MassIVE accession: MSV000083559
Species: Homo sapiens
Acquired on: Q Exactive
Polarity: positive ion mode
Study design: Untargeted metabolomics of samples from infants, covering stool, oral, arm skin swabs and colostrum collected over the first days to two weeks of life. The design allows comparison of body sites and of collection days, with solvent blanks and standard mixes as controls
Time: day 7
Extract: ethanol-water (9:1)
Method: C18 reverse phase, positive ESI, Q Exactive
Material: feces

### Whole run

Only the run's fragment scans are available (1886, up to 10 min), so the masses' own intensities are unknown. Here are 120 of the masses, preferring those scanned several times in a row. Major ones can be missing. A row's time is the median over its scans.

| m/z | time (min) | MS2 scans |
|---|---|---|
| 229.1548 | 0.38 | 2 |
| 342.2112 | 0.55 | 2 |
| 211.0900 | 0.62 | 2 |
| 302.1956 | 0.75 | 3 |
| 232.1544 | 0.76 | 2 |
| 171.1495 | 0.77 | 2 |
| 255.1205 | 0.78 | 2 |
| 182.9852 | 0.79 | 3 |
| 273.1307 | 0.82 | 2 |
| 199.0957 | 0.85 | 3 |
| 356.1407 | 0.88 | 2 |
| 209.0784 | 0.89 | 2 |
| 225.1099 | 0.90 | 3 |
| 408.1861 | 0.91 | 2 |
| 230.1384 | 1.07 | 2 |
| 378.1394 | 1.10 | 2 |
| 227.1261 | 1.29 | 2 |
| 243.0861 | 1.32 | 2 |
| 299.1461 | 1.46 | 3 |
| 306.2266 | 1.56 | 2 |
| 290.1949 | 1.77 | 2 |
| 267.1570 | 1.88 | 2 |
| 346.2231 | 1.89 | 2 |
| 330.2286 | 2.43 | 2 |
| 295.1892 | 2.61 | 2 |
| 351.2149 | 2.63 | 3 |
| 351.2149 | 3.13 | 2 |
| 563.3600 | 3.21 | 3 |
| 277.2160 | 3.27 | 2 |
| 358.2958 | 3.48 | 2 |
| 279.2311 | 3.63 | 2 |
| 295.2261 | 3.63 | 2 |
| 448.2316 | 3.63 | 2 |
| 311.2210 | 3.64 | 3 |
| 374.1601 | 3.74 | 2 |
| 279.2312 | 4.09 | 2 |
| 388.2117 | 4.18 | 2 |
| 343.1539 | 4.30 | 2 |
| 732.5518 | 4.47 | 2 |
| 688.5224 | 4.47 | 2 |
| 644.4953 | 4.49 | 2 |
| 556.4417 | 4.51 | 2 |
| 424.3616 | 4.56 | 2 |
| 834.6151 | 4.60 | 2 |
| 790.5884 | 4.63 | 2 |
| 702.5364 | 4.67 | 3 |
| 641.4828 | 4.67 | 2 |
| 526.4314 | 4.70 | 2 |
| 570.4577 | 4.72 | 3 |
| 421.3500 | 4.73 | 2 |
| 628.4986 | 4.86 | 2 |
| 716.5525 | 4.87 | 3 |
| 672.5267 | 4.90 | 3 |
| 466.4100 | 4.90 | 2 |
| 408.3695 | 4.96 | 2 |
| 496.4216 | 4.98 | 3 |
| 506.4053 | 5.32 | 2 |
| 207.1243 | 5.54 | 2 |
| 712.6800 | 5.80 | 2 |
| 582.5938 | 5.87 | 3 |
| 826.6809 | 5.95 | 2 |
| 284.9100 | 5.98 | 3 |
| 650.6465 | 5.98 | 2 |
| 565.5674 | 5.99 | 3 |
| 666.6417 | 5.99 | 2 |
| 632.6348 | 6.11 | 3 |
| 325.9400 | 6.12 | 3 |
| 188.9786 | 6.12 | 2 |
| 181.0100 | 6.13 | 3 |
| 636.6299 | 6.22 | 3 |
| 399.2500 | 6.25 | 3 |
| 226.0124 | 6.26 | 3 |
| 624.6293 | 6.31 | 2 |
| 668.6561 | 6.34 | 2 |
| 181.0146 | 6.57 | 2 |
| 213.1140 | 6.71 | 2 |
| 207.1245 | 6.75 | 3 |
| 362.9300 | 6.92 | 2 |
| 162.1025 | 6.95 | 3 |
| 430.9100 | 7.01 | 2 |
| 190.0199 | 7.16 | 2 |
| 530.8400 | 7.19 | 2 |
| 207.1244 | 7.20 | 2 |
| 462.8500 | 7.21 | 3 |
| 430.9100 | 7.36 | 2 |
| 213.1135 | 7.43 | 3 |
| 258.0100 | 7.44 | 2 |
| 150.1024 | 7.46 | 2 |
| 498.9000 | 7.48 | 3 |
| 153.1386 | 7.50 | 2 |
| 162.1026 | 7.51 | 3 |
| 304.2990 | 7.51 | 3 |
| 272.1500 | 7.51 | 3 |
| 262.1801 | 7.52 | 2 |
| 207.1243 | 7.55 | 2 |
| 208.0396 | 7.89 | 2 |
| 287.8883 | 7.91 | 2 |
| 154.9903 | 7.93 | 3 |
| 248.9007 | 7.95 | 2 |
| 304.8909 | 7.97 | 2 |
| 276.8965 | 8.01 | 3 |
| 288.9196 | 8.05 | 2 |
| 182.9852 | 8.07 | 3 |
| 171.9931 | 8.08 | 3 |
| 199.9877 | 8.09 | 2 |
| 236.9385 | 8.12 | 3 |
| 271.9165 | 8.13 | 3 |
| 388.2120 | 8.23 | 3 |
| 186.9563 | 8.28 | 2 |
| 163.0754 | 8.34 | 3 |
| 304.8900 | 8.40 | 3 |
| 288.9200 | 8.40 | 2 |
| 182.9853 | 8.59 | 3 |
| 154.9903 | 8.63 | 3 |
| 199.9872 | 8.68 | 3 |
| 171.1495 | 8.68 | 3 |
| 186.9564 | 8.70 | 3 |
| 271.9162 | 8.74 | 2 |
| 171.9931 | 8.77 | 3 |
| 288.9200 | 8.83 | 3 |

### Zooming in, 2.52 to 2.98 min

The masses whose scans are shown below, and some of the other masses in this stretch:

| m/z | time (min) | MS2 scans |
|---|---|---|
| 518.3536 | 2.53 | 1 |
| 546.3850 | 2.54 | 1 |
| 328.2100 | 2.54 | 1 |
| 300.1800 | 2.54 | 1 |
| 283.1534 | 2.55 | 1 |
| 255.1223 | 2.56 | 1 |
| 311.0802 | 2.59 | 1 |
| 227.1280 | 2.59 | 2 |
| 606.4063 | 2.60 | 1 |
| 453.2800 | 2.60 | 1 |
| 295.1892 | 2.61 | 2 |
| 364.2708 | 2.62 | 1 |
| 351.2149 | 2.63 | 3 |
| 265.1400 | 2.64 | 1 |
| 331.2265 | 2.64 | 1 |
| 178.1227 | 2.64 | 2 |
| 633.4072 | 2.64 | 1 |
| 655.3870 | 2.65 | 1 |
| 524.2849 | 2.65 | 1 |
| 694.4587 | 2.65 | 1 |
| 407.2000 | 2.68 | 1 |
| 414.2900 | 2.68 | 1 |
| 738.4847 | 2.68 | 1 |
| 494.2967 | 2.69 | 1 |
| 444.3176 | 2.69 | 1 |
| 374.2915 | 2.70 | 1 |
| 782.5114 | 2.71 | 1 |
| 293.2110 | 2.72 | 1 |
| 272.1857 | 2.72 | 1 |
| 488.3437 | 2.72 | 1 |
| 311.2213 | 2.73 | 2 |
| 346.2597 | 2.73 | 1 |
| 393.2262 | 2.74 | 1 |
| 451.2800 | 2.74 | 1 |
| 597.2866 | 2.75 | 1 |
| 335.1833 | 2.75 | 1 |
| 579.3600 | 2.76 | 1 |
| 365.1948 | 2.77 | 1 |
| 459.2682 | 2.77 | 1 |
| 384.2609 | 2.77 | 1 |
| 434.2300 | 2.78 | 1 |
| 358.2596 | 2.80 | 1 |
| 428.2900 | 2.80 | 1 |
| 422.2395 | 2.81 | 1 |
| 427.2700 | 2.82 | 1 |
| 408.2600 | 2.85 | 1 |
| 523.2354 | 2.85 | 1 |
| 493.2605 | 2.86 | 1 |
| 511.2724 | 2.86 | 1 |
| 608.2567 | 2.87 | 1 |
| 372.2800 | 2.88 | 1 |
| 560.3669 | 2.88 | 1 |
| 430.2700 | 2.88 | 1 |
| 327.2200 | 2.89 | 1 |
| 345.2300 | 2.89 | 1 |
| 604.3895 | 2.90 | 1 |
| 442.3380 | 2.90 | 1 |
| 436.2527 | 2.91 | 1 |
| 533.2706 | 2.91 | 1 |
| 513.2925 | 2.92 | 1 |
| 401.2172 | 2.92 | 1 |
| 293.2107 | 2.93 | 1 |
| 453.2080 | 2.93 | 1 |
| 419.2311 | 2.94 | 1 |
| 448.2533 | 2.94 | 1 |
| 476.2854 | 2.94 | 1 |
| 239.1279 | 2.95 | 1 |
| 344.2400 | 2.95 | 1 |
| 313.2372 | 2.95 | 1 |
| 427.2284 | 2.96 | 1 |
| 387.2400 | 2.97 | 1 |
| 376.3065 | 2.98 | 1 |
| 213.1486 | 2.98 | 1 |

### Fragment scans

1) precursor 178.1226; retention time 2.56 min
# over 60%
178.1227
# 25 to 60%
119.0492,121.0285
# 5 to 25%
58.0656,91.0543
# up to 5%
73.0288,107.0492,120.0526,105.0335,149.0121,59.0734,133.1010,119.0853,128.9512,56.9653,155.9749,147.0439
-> The ion is C11H16NO+.
Fragment ions:
  58.0656 C3H8N+
  91.0543 C7H7+ (C4H9NO lost)
  105.0335 C7H5O+ (C4H11N lost)
  107.0492 C7H7O+ (C4H9N lost)
  119.0492 C8H7O+ (C3H9N lost)
  178.1227 C11H16NO+ (precursor)
Candidates for C11H16NO [M]+, with the chance of each:
  trimethyl(phenacyl)azanium, C[N+](C)(C)CC(=O)c1ccccc1 (0.23)
  (2-formylphenyl)methyl-trimethylazanium, C[N+](C)(C)Cc1ccccc1C=O (0.06)
  (3-formylphenyl)methyl-trimethylazanium, C[N+](C)(C)Cc1cccc(C=O)c1 (0.05)
  none of these (0.66)

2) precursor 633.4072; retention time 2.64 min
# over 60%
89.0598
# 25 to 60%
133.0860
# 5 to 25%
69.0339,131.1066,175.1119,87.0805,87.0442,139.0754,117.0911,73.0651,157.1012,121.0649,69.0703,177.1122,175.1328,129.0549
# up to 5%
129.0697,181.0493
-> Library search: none. Formula: undetermined. Fragments with one fitting formula: 157.1012 C12H13+, 89.0598 C4H9O2+, 87.0442 C4H7O2+, 69.0703 C5H9+. Often a marker: 89.0598 (polyethylene glycol unit); isomers are possible.

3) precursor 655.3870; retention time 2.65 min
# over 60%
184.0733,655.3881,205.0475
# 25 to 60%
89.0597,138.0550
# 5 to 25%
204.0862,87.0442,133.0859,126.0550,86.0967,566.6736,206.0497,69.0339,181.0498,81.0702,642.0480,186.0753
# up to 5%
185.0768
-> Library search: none. Formula: undetermined. Fragments with one fitting formula: 89.0597 C4H9O2+, 87.0442 C4H7O2+, 86.0967 C5H12N+, 81.0702 C6H9+. Often a marker: 89.0597 (polyethylene glycol unit); isomers are possible.

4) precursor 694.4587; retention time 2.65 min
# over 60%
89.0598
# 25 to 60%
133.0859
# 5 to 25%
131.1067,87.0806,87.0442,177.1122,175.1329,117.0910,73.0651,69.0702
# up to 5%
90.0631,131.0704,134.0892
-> Best ion formula, uncertain: C31H68NO15+.
Fragment ions:
  69.0702 C5H9+
  73.0651 C4H9O+
  87.0442 C4H7O2+
  87.0806 C5H11O+
  89.0598 C4H9O2+
  117.0910 C6H13O2+
  131.1067 C7H15O2+
  133.0859 C6H13O3+
  175.1329 C9H19O3+
  177.1122 C8H17O4+
Candidates for C31H64O15 [M+NH4]+, with the chance of each:
  CCCOCCOCCOCCOCCOCCOCCOCCOCCOCCOCCOCCOCCOCCOCCO (0.26)
  none of these (0.74)

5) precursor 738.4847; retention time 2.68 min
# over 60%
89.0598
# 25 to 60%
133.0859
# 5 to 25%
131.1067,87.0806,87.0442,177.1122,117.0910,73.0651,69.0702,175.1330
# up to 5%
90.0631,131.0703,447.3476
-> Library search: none. Formula: undetermined. Fragments with one fitting formula: 89.0598 C4H9O2+, 87.0442 C4H7O2+, 69.0702 C5H9+. Often a marker: 89.0598 (polyethylene glycol unit); isomers are possible.

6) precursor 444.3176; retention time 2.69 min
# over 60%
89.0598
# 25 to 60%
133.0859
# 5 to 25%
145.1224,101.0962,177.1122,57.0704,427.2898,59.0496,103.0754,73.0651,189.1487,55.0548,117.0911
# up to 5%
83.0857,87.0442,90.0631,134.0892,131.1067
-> Tentatively CCCCOCCOCCOCCOCCOCCOCCOCCOCCO (C20H42O9, [M+NH4]+).
Fragment ions:
  55.0548 C4H7+
  57.0704 C4H9+
  59.0496 C3H7O+
  73.0651 C4H9O+
  83.0857 C6H11+
  87.0442 C4H7O2+
  89.0598 C4H9O2+
  101.0962 C6H13O+
  103.0754 C5H11O2+
  117.0911 C6H13O2+
  133.0859 C6H13O3+
  145.1224 C8H17O2+
  177.1122 C8H17O4+
  189.1487 C10H21O3+
  427.2898 C20H43O9+ (NH3 lost)
Candidates for C20H42O9 [M+NH4]+, with the chance of each:
  CCCCOCCOCCOCCOCCOCCOCCOCCOCCO (0.62)
  none of these (0.38)

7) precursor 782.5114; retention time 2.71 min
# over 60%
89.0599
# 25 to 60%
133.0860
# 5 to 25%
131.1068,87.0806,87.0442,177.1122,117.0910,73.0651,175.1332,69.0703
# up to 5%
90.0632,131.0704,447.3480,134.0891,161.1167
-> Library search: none. Formula: undetermined. Fragments with one fitting formula: 89.0599 C4H9O2+, 87.0442 C4H7O2+, 69.0703 C5H9+. Often a marker: 89.0599 (polyethylene glycol unit); isomers are possible.

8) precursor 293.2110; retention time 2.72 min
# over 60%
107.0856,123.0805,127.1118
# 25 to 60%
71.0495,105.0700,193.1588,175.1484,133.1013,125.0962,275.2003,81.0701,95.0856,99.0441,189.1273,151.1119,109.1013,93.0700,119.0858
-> The ion is C18H29O3+.
Fragment ions:
  71.0495 C4H7O+
  81.0701 C6H9+
  93.0700 C7H9+
  95.0856 C7H11+
  99.0441 C5H7O2+
  105.0700 C8H9+
  107.0856 C8H11+
  109.1013 C8H13+
  119.0858 C9H11+
  123.0805 C8H11O+
  125.0962 C8H13O+
  127.1118 C8H15O+
  133.1013 C10H13+
  151.1119 C10H15O+
  175.1484 C13H19+
  189.1273 C13H17O+
  193.1588 C13H21O+
  275.2003 C18H27O2+ (H2O lost)

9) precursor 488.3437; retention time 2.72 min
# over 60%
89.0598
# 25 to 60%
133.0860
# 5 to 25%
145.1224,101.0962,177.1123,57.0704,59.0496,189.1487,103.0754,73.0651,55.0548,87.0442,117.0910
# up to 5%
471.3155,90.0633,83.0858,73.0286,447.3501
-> Tentatively CCCCOCCOCCOCCOCCOCCOCCOCCOCCOCCO (C22H46O10, [M+NH4]+).
Fragment ions:
  55.0548 C4H7+
  57.0704 C4H9+
  59.0496 C3H7O+
  73.0651 C4H9O+
  87.0442 C4H7O2+
  89.0598 C4H9O2+
  101.0962 C6H13O+
  103.0754 C5H11O2+
  117.0910 C6H13O2+
  133.0860 C6H13O3+
  145.1224 C8H17O2+
  177.1123 C8H17O4+
  189.1487 C10H21O3+
  471.3155 C22H47O10+ (NH3 lost)
Candidates for C22H46O10 [M+NH4]+, with the chance of each:
  CCCCOCCOCCOCCOCCOCCOCCOCCOCCOCCO (0.62)
  none of these (0.38)

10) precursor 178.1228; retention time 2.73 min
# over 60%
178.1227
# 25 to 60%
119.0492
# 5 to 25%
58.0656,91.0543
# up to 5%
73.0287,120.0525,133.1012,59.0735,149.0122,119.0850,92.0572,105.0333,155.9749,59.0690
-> The ion is C11H16NO+.
Fragment ions:
  58.0656 C3H8N+
  91.0543 C7H7+ (C4H9NO lost)
  119.0492 C8H7O+ (C3H9N lost)
  133.1012 C10H13+ (CH3NO lost)
  178.1227 C11H16NO+ (precursor)
Candidates for C11H16NO [M]+, with the chance of each:
  (2-formylphenyl)methyl-trimethylazanium, C[N+](C)(C)Cc1ccccc1C=O (0.16)
  trimethyl(phenacyl)azanium, C[N+](C)(C)CC(=O)c1ccccc1 (0.09)
  (3-formylphenyl)methyl-trimethylazanium, C[N+](C)(C)Cc1cccc(C=O)c1 (0.06)
  none of these (0.69)

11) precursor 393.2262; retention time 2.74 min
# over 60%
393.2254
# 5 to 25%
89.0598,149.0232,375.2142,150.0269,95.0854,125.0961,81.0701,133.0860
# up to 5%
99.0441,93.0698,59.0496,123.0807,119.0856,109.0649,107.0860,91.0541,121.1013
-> Best ion formula, uncertain: C22H33O6+.
Fragment ions:
  59.0496 C3H7O+
  81.0701 C6H9+
  91.0541 C7H7+
  93.0698 C7H9+
  95.0854 C7H11+
  99.0441 C5H7O2+
  107.0860 C8H11+
  109.0649 C7H9O+
  119.0856 C9H11+
  121.1013 C9H13+
  123.0807 C8H11O+
  125.0961 C8H13O+
  149.0232 C8H5O3+
  375.2142 C22H31O5+ (H2O lost)
  393.2254 C22H33O6+ (precursor)

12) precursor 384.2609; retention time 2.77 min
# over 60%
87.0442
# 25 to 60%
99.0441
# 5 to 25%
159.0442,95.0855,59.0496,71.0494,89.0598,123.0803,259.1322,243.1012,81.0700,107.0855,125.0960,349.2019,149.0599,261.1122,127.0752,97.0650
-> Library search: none. Formula: undetermined. Fragments with one fitting formula: 107.0855 C8H11+, 95.0855 C7H11+, 89.0598 C4H9O2+, 87.0442 C4H7O2+, 81.0700 C6H9+, 59.0496 C3H7O+.

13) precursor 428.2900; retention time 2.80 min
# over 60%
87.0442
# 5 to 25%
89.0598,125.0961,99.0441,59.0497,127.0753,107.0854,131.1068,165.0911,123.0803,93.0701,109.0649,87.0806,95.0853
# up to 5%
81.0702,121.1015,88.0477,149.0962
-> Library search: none. Formula candidates: C25H38N3O3+ 0.18. Fragments with one fitting formula: 107.0854 C8H11+, 95.0853 C7H11+, 93.0701 C7H9+, 89.0598 C4H9O2+, 87.0442 C4H7O2+, 59.0497 C3H7O+.

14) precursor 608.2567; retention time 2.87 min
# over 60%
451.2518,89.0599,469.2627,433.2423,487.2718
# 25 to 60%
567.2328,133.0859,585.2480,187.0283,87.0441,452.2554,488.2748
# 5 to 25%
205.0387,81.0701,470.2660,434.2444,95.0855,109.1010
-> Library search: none. Formula: undetermined. Fragments with one fitting formula: 109.1010 C8H13+, 95.0855 C7H11+, 89.0599 C4H9O2+, 87.0441 C4H7O2+, 81.0701 C6H9+. Often a marker: 89.0599 (polyethylene glycol unit); isomers are possible.

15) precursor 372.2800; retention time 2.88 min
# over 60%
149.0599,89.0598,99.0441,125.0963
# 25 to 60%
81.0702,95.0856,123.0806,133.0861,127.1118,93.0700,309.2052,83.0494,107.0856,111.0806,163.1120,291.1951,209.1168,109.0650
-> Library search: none. Formula: undetermined. Fragments with one fitting formula: 107.0856 C8H11+, 95.0856 C7H11+, 93.0700 C7H9+, 89.0598 C4H9O2+, 81.0702 C6H9+. Often a marker: 89.0598 (polyethylene glycol unit); isomers are possible.

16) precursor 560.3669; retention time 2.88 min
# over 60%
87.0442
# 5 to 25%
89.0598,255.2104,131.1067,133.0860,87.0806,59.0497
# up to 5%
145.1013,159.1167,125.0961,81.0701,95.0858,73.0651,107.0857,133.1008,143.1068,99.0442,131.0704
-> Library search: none. Formula: undetermined. Fragments with one fitting formula: 89.0598 C4H9O2+, 87.0442 C4H7O2+, 59.0497 C3H7O+. Often a marker: 89.0598 (polyethylene glycol unit); isomers are possible.

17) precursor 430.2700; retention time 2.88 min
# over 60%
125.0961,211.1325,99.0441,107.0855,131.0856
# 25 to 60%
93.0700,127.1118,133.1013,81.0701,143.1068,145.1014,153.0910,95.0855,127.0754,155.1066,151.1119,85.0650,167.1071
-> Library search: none. Formula candidates: C24H36N3O4+ 0.17. Fragments with one fitting formula: 145.1014 C11H13+, 133.1013 C10H13+, 131.0856 C10H11+, 107.0855 C8H11+, 95.0855 C7H11+, 93.0700 C7H9+, 81.0701 C6H9+.

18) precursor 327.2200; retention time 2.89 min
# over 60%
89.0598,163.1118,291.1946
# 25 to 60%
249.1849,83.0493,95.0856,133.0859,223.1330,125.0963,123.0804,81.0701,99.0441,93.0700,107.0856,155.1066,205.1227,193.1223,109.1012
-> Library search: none. Formula: undetermined. Fragments with one fitting formula: 109.1012 C8H13+, 107.0856 C8H11+, 95.0856 C7H11+, 93.0700 C7H9+, 89.0598 C4H9O2+, 81.0701 C6H9+. Often a marker: 89.0598 (polyethylene glycol unit); isomers are possible.

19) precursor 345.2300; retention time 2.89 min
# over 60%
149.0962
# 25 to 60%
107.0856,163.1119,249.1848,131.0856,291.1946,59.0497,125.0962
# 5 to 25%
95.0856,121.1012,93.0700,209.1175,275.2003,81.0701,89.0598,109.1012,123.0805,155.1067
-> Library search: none. Formula: undetermined. Fragments with one fitting formula: 131.0856 C10H11+, 121.1012 C9H13+, 109.1012 C8H13+, 107.0856 C8H11+, 95.0856 C7H11+, 93.0700 C7H9+, 89.0598 C4H9O2+, 81.0701 C6H9+, 59.0497 C3H7O+. Often a marker: 89.0598 (polyethylene glycol unit); isomers are possible.

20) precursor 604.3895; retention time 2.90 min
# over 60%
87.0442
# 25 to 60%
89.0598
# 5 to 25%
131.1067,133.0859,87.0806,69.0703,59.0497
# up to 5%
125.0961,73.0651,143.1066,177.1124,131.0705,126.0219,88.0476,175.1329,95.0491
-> Likely formula C27H54O13 ([M+NH4]+, ion C27H58NO13+). A better scan would help confirm this.
Fragment ions:
  59.0497 C3H7O+
  69.0703 C5H9+
  73.0651 C4H9O+
  87.0442 C4H7O2+
  87.0806 C5H11O+
  89.0598 C4H9O2+
  125.0961 C8H13O+
  131.0705 C6H11O3+
  131.1067 C7H15O2+
  133.0859 C6H13O3+
  143.1066 C8H15O2+
  177.1124 C8H17O4+
Candidates for C27H54O13 [M+NH4]+, with the chance of each:
  CCC(C)C(=O)OCCOCCOCCOCCOCCOCCOCCOCCOCCOCCOCCO (0.19)
  CC(C)CC(=O)OCCOCCOCCOCCOCCOCCOCCOCCOCCOCCOCCO (in silico) (0.05)
  CCCCC(=O)OCCOCCOCCOCCOCCOCCOCCOCCOCCOCCOCCO (in silico) (0.04)
  none of these (0.72)

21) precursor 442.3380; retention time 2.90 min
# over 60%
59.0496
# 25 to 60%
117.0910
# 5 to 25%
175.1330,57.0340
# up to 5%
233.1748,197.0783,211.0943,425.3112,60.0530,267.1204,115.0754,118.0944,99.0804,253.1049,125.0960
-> [M+NH4]+ of C21H44O8, probably PPG (7), CC(O)COC(C)COC(C)COC(C)COC(C)COC(C)COC(C)CO.
Fragment ions:
  57.0340 C3H5O+
  59.0496 C3H7O+
  117.0910 C6H13O2+
  175.1330 C9H19O3+
  233.1748 C12H25O4+
Candidates for C21H44O8 [M+NH4]+, with the chance of each:
  PPG (7), CC(O)COC(C)COC(C)COC(C)COC(C)COC(C)COC(C)CO (0.86)
  CC(O)COCC(C)OCC(C)OCC(C)OCC(C)OCC(C)OCC(C)O (0.03)
  none of these (0.11)

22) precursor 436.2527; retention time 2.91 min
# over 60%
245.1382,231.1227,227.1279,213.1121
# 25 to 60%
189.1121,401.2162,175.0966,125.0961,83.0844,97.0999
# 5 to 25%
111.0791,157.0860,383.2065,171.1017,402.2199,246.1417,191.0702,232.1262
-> Best ion formula, uncertain: C20H38NO9+.
Fragment ions:
  125.0961 C8H13O+
  157.0860 C8H13O3+
  171.1017 C9H15O3+
  175.0966 C8H15O4+
  189.1121 C9H17O4+
  191.0702 C11H11O3+
  213.1121 C11H17O4+
  227.1279 C12H19O4+
  231.1227 C11H19O5+
  245.1382 C12H21O5+
  383.2065 C20H31O7+ (2 H2O + NH3 lost)
  401.2162 C20H33O8+ (H2O + NH3 lost)

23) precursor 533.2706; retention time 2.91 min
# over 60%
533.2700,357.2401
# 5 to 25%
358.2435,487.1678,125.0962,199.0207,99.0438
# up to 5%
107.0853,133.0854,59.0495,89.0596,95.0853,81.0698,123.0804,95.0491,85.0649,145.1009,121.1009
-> Best ion formula, uncertain: C27H42NaO9+.
Fragment ions:
  59.0495 C3H7O+
  81.0698 C6H9+
  85.0649 C5H9O+
  89.0596 C4H9O2+
  95.0491 C6H7O+
  95.0853 C7H11+
  99.0438 C5H7O2+
  107.0853 C8H11+
  121.1009 C9H13+
  123.0804 C8H11O+
  125.0962 C8H13O+
  133.0854 C6H13O3+
  145.1009 C11H13+
  199.0207 C6H8NaO6+
  357.2401 C21H34NaO3+
  533.2700 C27H42NaO9+ (precursor)

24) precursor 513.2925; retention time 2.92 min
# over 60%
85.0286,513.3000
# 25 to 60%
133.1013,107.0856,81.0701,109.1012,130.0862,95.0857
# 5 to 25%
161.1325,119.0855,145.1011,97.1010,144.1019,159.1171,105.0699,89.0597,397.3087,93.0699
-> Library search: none. Formula: undetermined. Fragments with one fitting formula: 161.1325 C12H17+, 159.1171 C12H15+, 145.1011 C11H13+, 133.1013 C10H13+, 119.0855 C9H11+, 109.1012 C8H13+, 107.0856 C8H11+, 105.0699 C8H9+, 97.1010 C7H13+, 95.0857 C7H11+, 93.0699 C7H9+, 89.0597 C4H9O2+, 85.0286 C4H5O2+, 81.0701 C6H9+. Often a marker: 89.0597 (polyethylene glycol unit); isomers are possible.

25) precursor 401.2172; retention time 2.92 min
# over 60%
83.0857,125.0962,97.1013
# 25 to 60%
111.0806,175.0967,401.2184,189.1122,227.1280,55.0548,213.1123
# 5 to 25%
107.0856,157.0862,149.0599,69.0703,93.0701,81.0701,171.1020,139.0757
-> Best ion formula, uncertain: C20H33O8+.
Fragment ions:
  55.0548 C4H7+
  69.0703 C5H9+
  81.0701 C6H9+
  83.0857 C6H11+
  93.0701 C7H9+
  97.1013 C7H13+
  107.0856 C8H11+
  111.0806 C7H11O+
  125.0962 C8H13O+
  139.0757 C8H11O2+
  149.0599 C9H9O2+
  157.0862 C8H13O3+
  171.1020 C9H15O3+
  175.0967 C8H15O4+
  189.1122 C9H17O4+
  213.1123 C11H17O4+
  227.1280 C12H19O4+
  401.2184 C20H33O8+ (precursor)

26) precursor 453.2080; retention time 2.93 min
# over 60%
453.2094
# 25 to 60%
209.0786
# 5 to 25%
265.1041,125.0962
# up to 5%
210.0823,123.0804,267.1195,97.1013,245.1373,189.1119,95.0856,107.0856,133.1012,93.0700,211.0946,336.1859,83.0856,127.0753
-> Likely formula C21H34O9 ([M+Na]+, ion C21H34NaO9+).
Fragment ions:
  93.0700 C7H9+
  95.0856 C7H11+
  97.1013 C7H13+
  107.0856 C8H11+
  123.0804 C8H11O+
  125.0962 C8H13O+
  133.1012 C10H13+
  189.1119 C9H17O4+
  209.0786 C9H14NaO4+
  211.0946 C9H16NaO4+
  265.1041 C12H18NaO5+
  267.1195 C12H20NaO5+
  453.2094 C21H34NaO9+ (precursor)

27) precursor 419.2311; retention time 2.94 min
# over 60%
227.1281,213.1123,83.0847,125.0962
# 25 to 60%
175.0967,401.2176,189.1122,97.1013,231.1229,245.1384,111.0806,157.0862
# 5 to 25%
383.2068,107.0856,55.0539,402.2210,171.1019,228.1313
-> Best ion formula, uncertain: C20H35O9+.
Fragment ions:
  55.0539 C4H7+
  83.0847 C6H11+
  97.1013 C7H13+
  107.0856 C8H11+
  111.0806 C7H11O+
  125.0962 C8H13O+
  157.0862 C8H13O3+
  171.1019 C9H15O3+
  175.0967 C8H15O4+
  189.1122 C9H17O4+
  213.1123 C11H17O4+
  227.1281 C12H19O4+
  231.1229 C11H19O5+
  245.1384 C12H21O5+
  383.2068 C20H31O7+ (2 H2O lost)
  401.2176 C20H33O8+ (H2O lost)

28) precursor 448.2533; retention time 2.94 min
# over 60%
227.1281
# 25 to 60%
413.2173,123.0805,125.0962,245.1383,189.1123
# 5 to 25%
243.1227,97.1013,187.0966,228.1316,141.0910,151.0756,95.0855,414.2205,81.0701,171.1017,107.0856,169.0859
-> Comes out with scan 26, and the two masses fit one molecule, C21H34O9, as [M+Na]+ there and [M+NH4]+ here. The ion is then C21H38NO9+.
Fragment ions:
  81.0701 C6H9+
  95.0855 C7H11+
  97.1013 C7H13+
  107.0856 C8H11+
  123.0805 C8H11O+
  125.0962 C8H13O+
  141.0910 C8H13O2+
  151.0756 C9H11O2+
  169.0859 C9H13O3+
  171.1017 C9H15O3+
  187.0966 C9H15O4+
  189.1123 C9H17O4+
  227.1281 C12H19O4+
  243.1227 C12H19O5+
  245.1383 C12H21O5+
  413.2173 C21H33O8+ (H2O + NH3 lost)

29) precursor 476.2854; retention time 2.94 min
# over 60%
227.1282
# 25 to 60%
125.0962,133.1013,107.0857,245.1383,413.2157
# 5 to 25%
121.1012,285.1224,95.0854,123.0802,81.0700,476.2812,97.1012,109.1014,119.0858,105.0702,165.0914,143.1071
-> Best ion formula, uncertain: C23H42NO9+. A better scan would help confirm this.
Fragment ions:
  81.0700 C6H9+
  95.0854 C7H11+
  97.1012 C7H13+
  105.0702 C8H9+
  107.0857 C8H11+
  109.1014 C8H13+
  119.0858 C9H11+
  121.1012 C9H13+
  123.0802 C8H11O+
  125.0962 C8H13O+
  133.1013 C10H13+
  143.1071 C8H15O2+
  165.0914 C10H13O2+
  227.1282 C12H19O4+
  245.1383 C12H21O5+
  285.1224 C13H19NO6+•
  413.2157 C21H33O8+
  476.2812 C23H42NO9+ (precursor)

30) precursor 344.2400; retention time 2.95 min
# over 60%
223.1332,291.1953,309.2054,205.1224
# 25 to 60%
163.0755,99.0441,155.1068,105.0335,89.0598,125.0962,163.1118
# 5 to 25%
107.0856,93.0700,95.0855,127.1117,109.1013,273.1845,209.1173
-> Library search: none. Formula: undetermined. Fragments with one fitting formula: 109.1013 C8H13+, 107.0856 C8H11+, 95.0855 C7H11+, 93.0700 C7H9+, 89.0598 C4H9O2+. Often a marker: 89.0598 (polyethylene glycol unit); isomers are possible.

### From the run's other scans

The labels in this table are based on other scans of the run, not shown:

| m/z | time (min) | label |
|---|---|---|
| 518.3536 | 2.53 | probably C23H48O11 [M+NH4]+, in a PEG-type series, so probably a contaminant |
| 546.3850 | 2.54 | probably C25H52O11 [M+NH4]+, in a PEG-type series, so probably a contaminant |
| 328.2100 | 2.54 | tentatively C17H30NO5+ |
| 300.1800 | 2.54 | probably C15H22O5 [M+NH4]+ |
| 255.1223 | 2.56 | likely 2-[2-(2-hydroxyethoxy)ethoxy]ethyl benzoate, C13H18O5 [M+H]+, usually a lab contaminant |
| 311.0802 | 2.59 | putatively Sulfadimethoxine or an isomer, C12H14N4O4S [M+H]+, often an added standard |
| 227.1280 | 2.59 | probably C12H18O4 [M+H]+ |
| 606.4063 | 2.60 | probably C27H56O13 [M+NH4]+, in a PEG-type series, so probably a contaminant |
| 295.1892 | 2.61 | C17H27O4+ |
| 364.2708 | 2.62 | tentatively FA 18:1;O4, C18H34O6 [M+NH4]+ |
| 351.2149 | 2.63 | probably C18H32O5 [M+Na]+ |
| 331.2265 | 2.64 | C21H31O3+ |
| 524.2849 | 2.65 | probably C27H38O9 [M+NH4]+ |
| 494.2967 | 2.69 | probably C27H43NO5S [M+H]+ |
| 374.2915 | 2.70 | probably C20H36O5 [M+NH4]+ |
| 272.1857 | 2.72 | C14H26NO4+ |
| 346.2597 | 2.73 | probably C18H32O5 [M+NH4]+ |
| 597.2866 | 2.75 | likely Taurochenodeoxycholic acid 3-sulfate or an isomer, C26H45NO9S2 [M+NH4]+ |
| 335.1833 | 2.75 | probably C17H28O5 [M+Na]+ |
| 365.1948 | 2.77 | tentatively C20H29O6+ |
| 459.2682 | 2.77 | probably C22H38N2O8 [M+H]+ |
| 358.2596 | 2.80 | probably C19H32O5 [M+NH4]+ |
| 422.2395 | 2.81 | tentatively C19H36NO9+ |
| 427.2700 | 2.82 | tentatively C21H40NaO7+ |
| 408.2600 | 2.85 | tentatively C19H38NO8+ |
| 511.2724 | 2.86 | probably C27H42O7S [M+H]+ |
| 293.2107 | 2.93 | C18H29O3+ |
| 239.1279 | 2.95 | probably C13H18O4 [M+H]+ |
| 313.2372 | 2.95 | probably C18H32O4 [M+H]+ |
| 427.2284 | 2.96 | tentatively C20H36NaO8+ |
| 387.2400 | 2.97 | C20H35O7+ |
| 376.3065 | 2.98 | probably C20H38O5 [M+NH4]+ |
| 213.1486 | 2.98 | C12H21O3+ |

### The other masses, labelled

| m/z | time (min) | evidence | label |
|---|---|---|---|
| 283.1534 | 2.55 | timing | probably [M+H]+ of the molecule that gives 300.1800 (C15H22O5) |
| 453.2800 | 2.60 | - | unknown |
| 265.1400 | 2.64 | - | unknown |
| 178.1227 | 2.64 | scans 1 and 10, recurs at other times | C11H16NO+ (perhaps background, or a peak's tail) |
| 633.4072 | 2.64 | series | probably an ethoxylated polymer, one of a series 44.026 Da apart in neutral mass |
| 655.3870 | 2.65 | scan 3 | unknown |
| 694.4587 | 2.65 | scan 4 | tentatively C31H68NO15+, in a PEG-type series, so probably a contaminant |
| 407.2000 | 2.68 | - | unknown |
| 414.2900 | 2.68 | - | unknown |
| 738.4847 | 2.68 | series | probably an ethoxylated polymer, one of a series 44.026 Da apart in neutral mass |
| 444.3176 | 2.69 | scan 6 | tentatively CCCCOCCOCCOCCOCCOCCOCCOCCOCCO, C20H42O9 [M+NH4]+, usually a lab contaminant |
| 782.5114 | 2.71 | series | probably an ethoxylated polymer, one of a series 44.026 Da apart in neutral mass |
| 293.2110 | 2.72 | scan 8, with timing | probably [M+H-2H2O]+ of the molecule that gives 346.2597 (C18H32O5) |
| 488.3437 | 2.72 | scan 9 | tentatively CCCCOCCOCCOCCOCCOCCOCCOCCOCCOCCO, C22H46O10 [M+NH4]+, usually a lab contaminant |
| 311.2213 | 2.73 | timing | probably [M+H-H2O]+ of the molecule that gives 346.2597 (C18H32O5) |
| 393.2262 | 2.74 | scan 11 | tentatively C22H33O6+ |
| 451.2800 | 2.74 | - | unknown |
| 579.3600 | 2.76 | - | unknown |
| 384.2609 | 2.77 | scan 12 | unknown |
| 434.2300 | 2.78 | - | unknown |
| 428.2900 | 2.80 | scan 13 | unknown |
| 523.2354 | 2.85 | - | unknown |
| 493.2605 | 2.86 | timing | probably [M+H-H2O]+ of the molecule that gives 511.2724 (C27H42O7S) |
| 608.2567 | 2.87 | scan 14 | unknown |
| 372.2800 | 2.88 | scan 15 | unknown |
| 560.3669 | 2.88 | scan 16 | unknown |
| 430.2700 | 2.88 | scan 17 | unknown |
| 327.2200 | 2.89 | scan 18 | unknown |
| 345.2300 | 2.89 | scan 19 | unknown |
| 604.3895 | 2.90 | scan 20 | probably C27H54O13 [M+NH4]+ |
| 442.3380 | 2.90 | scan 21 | likely PPG (7), C21H44O8 [M+NH4]+, usually a lab contaminant |
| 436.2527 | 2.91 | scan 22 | tentatively C20H38NO9+ |
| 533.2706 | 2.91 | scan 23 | tentatively C27H42NaO9+ |
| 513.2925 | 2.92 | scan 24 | unknown |
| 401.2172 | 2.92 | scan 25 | tentatively C20H33O8+ |
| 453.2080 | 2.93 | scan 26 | probably C21H34O9 [M+Na]+ |
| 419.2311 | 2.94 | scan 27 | tentatively C20H35O9+ |
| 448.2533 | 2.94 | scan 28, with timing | probably [M+NH4]+ of the molecule that gives 453.2080 (C21H34O9) |
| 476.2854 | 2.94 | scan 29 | tentatively C23H42NO9+ |
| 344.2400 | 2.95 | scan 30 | unknown |

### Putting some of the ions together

- At 2.54 min, 2 masses probably come from one molecule, C15H22O5: 300.1800 [M+NH4]+ and 283.1534 [M+H]+.
- At 2.73 min, 3 masses probably come from one molecule, C18H32O5: 346.2597 [M+NH4]+, 311.2213 [M+H-H2O]+ and 293.2110 [M+H-2H2O]+.
- At 2.86 min, 2 masses probably come from one molecule, C27H42O7S: 511.2724 [M+H]+ and 493.2605 [M+H-H2O]+.
- At 2.93 min, 2 masses probably come from one molecule, C21H34O9: 453.2080 [M+Na]+ and 448.2533 [M+NH4]+.